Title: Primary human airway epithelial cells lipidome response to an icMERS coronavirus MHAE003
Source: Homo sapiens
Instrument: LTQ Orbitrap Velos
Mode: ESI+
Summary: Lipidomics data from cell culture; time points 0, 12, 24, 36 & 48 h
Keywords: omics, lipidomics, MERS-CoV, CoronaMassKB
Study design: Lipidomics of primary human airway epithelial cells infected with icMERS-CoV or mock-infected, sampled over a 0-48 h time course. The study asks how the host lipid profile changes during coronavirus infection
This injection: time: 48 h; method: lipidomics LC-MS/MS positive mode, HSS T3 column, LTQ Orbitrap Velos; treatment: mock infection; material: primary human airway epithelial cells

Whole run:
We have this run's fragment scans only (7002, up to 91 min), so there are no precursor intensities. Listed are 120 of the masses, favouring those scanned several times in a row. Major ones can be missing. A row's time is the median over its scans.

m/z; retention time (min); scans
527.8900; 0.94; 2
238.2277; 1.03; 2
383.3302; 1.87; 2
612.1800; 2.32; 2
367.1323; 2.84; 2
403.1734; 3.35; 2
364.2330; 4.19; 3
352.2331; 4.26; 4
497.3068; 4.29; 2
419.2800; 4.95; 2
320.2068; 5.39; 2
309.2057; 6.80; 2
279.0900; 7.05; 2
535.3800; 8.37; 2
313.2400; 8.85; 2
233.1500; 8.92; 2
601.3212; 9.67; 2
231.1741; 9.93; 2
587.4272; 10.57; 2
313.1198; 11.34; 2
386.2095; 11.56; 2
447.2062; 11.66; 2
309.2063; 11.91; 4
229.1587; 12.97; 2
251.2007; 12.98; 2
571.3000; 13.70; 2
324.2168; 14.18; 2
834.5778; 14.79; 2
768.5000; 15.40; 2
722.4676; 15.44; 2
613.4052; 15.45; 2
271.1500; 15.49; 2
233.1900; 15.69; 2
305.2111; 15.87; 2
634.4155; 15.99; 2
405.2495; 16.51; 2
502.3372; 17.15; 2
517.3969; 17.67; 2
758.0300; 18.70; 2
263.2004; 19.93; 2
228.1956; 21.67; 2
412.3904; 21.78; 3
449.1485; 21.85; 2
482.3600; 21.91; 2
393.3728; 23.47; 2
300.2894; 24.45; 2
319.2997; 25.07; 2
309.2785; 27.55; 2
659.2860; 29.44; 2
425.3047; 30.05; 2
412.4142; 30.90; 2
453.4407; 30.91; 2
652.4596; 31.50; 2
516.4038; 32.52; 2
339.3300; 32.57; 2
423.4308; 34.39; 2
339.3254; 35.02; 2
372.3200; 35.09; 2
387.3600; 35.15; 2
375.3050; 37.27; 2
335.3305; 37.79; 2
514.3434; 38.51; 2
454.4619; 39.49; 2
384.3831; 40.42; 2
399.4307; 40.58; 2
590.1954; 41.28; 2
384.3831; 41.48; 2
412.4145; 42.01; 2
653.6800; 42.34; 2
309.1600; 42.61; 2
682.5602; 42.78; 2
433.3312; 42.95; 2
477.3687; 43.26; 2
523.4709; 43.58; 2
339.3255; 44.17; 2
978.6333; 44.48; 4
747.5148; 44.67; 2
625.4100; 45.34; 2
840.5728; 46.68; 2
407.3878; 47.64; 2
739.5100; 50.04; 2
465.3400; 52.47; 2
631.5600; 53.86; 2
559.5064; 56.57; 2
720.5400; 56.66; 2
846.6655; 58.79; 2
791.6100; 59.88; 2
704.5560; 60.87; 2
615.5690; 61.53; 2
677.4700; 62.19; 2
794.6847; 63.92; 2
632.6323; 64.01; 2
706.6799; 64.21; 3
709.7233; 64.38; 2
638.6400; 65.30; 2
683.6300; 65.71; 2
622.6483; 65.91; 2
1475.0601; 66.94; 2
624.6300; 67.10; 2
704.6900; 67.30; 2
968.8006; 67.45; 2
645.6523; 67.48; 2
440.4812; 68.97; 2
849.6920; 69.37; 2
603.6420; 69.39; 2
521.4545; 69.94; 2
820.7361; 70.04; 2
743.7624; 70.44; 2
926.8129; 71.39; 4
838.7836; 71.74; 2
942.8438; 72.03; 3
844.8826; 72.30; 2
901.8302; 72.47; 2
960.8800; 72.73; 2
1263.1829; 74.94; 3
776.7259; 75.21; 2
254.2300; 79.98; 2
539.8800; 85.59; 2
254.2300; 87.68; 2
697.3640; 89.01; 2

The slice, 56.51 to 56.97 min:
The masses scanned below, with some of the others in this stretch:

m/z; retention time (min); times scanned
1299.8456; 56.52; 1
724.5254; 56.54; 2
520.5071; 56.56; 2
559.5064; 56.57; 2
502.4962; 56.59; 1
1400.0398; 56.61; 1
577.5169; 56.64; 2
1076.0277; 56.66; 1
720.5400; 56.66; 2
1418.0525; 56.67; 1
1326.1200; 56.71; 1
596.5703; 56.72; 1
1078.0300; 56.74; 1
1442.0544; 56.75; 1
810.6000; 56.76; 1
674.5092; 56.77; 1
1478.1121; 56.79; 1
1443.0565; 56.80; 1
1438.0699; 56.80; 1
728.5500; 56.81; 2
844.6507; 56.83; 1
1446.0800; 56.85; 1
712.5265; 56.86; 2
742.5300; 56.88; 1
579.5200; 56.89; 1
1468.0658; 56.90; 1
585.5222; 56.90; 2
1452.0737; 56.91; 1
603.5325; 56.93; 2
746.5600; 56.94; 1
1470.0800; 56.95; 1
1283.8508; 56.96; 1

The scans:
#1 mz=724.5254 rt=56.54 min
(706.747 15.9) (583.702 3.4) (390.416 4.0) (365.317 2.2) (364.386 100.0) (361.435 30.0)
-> Best ion formula, uncertain: C41H75NO7P+. Much of the strong signal is not assigned to this ion.

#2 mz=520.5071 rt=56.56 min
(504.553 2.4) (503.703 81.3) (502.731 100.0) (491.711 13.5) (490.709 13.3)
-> Ion formula C34H66NO2+; adduct and structure open. This scan alone may not settle the call. Much of the strong signal is not assigned to this ion.

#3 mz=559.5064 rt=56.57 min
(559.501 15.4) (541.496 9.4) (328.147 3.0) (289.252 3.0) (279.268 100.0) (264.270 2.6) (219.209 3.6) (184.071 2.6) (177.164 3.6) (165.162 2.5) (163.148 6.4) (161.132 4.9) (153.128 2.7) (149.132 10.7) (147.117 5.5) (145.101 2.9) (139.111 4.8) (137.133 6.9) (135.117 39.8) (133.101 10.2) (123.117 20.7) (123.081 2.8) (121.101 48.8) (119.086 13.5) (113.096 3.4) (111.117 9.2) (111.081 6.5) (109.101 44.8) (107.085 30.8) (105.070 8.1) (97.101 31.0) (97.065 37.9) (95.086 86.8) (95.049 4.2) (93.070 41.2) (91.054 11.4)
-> Best ion formula, uncertain: C37H67O3+.
Peak assignments:
- 91.054 C7H7+
- 93.070 C7H9+
- 95.049 C6H7O+
- 95.086 C7H11+
- 97.065 C6H9O+
- 97.101 C7H13+
- 105.070 C8H9+
- 107.085 C8H11+
- 109.101 C8H13+
- 111.081 C7H11O+
- 111.117 C8H15+
- 119.086 C9H11+
- 121.101 C9H13+
- 123.117 C9H15+
- 133.101 C10H13+
- 135.117 C10H15+
- 137.133 C10H17+
- 139.111 C9H15O+
- 147.117 C11H15+
- 149.132 C11H17+
- 161.132 C12H17+
- 163.148 C12H19+
- 279.268 C19H35O+
- 541.496 C37H65O2+

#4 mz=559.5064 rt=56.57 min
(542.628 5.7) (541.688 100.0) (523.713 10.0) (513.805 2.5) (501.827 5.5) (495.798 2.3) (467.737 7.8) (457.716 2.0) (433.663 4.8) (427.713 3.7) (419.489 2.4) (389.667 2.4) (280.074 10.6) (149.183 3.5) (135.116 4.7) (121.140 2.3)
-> Best ion formula, uncertain: C37H67O3+. This ion alone may not settle the call. Much of the strong signal is not assigned to this ion.

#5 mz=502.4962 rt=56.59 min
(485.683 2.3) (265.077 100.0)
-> Best ion formula, uncertain: C34H64NO+. This ion alone may not settle the call.

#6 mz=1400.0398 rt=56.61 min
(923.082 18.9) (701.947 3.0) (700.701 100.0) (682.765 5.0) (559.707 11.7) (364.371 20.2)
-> Best ion formula, uncertain: C78H149N2O14P2+. This ion alone may not settle the call. Much of the strong signal is not assigned to this ion.

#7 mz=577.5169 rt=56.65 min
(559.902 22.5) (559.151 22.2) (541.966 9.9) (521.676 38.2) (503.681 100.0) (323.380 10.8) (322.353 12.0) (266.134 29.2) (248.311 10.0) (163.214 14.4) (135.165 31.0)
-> Ion formula C37H69O4+; adduct and structure open. This scan alone may not settle the call.

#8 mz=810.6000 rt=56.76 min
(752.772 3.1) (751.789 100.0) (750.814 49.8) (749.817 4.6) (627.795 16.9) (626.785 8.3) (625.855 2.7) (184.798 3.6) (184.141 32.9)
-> Best ion formula, uncertain: C46H85NO8P+. Much of the strong signal is not assigned to this ion.

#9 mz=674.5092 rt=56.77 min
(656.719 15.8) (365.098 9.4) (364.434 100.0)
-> Best ion formula, uncertain: C37H73NO7P+. Much of the strong signal is not assigned to this ion.

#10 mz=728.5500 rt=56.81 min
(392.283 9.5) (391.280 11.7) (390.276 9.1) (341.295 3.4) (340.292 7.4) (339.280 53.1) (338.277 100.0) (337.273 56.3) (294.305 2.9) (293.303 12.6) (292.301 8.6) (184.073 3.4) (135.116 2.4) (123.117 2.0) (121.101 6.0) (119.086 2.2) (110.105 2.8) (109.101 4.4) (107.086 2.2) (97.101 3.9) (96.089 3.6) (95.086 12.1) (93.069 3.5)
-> Small ions: 121.101 C9H13+, 95.086 C7H11+.

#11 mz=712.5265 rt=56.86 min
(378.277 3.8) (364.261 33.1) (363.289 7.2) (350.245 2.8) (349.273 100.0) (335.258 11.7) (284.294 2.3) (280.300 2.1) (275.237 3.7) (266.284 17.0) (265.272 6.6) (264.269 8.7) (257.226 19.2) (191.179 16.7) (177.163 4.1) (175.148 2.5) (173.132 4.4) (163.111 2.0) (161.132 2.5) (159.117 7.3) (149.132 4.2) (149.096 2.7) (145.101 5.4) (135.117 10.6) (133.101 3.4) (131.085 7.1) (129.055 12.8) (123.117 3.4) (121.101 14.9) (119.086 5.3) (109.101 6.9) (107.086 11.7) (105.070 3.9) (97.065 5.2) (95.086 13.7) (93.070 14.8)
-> Ion formula C40H75NO7P+; adduct and structure open. Confidence 0.99. Likely class: Glycerophospholipids.
Peak assignments:
- 93.070 C7H9+
- 95.086 C7H11+
- 97.065 C6H9O+
- 107.086 C8H11+
- 109.101 C8H13+
- 119.086 C9H11+
- 121.101 C9H13+
- 129.055 C6H9O3+
- 131.085 C10H11+
- 135.117 C10H15+
- 145.101 C11H13+
- 149.132 C11H17+
- 159.117 C12H15+
- 173.132 C13H17+
- 177.163 C13H21+
- 191.179 C14H23+
- 257.226 C19H29+
- 264.269 C18H34N+
- 266.284 C18H36N+
- 335.258 C21H35O3+
- 349.273 C22H37O3+
- 363.289 C23H39O3+
- 364.261 C18H39NO4P+

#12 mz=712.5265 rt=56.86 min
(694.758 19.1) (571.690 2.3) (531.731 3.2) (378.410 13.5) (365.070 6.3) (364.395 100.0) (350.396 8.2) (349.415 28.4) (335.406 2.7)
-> Ion formula C40H75NO7P+; adduct and structure open. Confidence 0.97. Likely class: Glycerophospholipids. This scan alone may not settle the call.
Peak assignments:
- 364.395 C25H50N+
- 378.410 C26H52N+

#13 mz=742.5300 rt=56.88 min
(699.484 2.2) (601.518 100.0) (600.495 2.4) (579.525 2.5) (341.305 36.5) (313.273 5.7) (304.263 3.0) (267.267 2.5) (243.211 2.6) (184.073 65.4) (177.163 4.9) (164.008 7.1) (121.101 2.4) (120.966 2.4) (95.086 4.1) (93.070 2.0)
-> Best ion formula, uncertain: C41H77NO8P+. Confidence 0.82. Likely class: Glycerophospholipids.
Peak assignments:
- 95.086 C7H11+
- 177.163 C13H21+
- 184.073 C5H15NO4P+
- 313.273 C19H37O3+
- 341.305 C21H41O3+
- 601.518 C39H69O4+

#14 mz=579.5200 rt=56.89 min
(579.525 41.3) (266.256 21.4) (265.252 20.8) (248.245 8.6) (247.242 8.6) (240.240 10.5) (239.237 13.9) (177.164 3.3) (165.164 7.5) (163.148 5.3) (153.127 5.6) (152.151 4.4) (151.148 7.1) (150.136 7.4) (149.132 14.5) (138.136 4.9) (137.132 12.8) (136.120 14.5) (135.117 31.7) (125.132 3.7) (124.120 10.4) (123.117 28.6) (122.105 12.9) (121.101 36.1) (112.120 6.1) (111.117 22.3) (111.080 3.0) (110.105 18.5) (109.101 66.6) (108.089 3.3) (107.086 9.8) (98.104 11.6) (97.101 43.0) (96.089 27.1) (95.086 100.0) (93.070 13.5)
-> Small ions: 165.164 C12H21+, 163.148 C12H19+, 151.148 C11H19+, 149.132 C11H17+, 137.132 C10H17+, 135.117 C10H15+, 123.117 C9H15+, 121.101 C9H13+, 111.117 C8H15+, 109.101 C8H13+, 107.086 C8H11+, 97.101 C7H13+, 95.086 C7H11+, 93.070 C7H9+.

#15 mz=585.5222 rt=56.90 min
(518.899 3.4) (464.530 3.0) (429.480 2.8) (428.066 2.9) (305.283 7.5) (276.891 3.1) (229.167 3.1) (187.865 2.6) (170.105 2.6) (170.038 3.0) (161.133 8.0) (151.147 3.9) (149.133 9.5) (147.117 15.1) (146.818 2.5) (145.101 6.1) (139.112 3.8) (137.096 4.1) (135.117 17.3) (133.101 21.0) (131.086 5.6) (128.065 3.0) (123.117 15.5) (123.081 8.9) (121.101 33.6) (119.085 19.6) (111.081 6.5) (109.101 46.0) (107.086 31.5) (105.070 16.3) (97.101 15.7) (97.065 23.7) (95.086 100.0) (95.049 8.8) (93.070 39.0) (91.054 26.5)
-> Best ion formula, uncertain: C39H69O3+. This ion alone may not settle the call. Confidence 0.61.
Peak assignments:
- 91.054 C7H7+
- 93.070 C7H9+
- 95.049 C6H7O+
- 95.086 C7H11+
- 97.065 C6H9O+
- 97.101 C7H13+
- 105.070 C8H9+
- 107.086 C8H11+
- 109.101 C8H13+
- 111.081 C7H11O+
- 119.085 C9H11+
- 121.101 C9H13+
- 123.081 C8H11O+
- 123.117 C9H15+
- 131.086 C10H11+
- 133.101 C10H13+
- 135.117 C10H15+
- 137.096 C9H13O+
- 145.101 C11H13+
- 147.117 C11H15+
- 149.133 C11H17+
- 161.133 C12H17+
- 305.283 C21H37O+

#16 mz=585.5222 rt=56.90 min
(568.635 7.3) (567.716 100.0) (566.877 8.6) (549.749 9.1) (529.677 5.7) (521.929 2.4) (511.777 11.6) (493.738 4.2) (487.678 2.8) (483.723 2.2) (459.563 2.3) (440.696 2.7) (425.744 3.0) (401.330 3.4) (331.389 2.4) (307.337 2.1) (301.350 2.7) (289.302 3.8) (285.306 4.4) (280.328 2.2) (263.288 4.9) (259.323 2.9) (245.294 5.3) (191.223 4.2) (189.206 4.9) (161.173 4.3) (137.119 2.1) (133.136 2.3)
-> Ion formula C39H69O3+; adduct and structure open. This ion alone may not settle the call. Much of the strong signal is not assigned to this ion.

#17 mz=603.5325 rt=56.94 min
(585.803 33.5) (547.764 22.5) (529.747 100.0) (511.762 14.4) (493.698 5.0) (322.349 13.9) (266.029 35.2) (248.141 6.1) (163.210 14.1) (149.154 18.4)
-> Ion formula C39H71O4+; adduct and structure open. This scan alone may not settle the call.

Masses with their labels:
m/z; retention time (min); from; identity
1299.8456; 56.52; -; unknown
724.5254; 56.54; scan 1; tentatively C41H75NO7P+ (the spectrum may be mixed)
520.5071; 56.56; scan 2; probably C34H66NO2+ (the spectrum may be mixed)
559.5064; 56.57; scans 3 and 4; tentatively C37H67O3+
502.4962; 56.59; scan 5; tentatively C34H64NO+
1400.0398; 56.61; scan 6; tentatively C78H149N2O14P2+ (the spectrum may be mixed)
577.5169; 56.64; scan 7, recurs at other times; probably C37H69O4+ (perhaps background, or a peak's tail)
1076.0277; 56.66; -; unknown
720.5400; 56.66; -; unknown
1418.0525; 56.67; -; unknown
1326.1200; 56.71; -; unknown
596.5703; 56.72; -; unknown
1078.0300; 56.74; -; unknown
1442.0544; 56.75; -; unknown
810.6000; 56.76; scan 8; tentatively C46H85NO8P+ (the spectrum may be mixed)
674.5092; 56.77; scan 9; tentatively C37H73NO7P+ (the spectrum may be mixed)
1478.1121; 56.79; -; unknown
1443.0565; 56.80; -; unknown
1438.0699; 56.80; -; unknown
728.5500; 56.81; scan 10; unknown
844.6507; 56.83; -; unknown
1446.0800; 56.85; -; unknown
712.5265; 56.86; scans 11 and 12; C40H75NO7P+
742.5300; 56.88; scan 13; tentatively C41H77NO8P+
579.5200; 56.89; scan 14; unknown
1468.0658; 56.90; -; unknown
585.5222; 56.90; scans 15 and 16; tentatively C39H69O3+
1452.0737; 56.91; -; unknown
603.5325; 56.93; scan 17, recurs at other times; probably C39H71O4+ (perhaps background, or a peak's tail)
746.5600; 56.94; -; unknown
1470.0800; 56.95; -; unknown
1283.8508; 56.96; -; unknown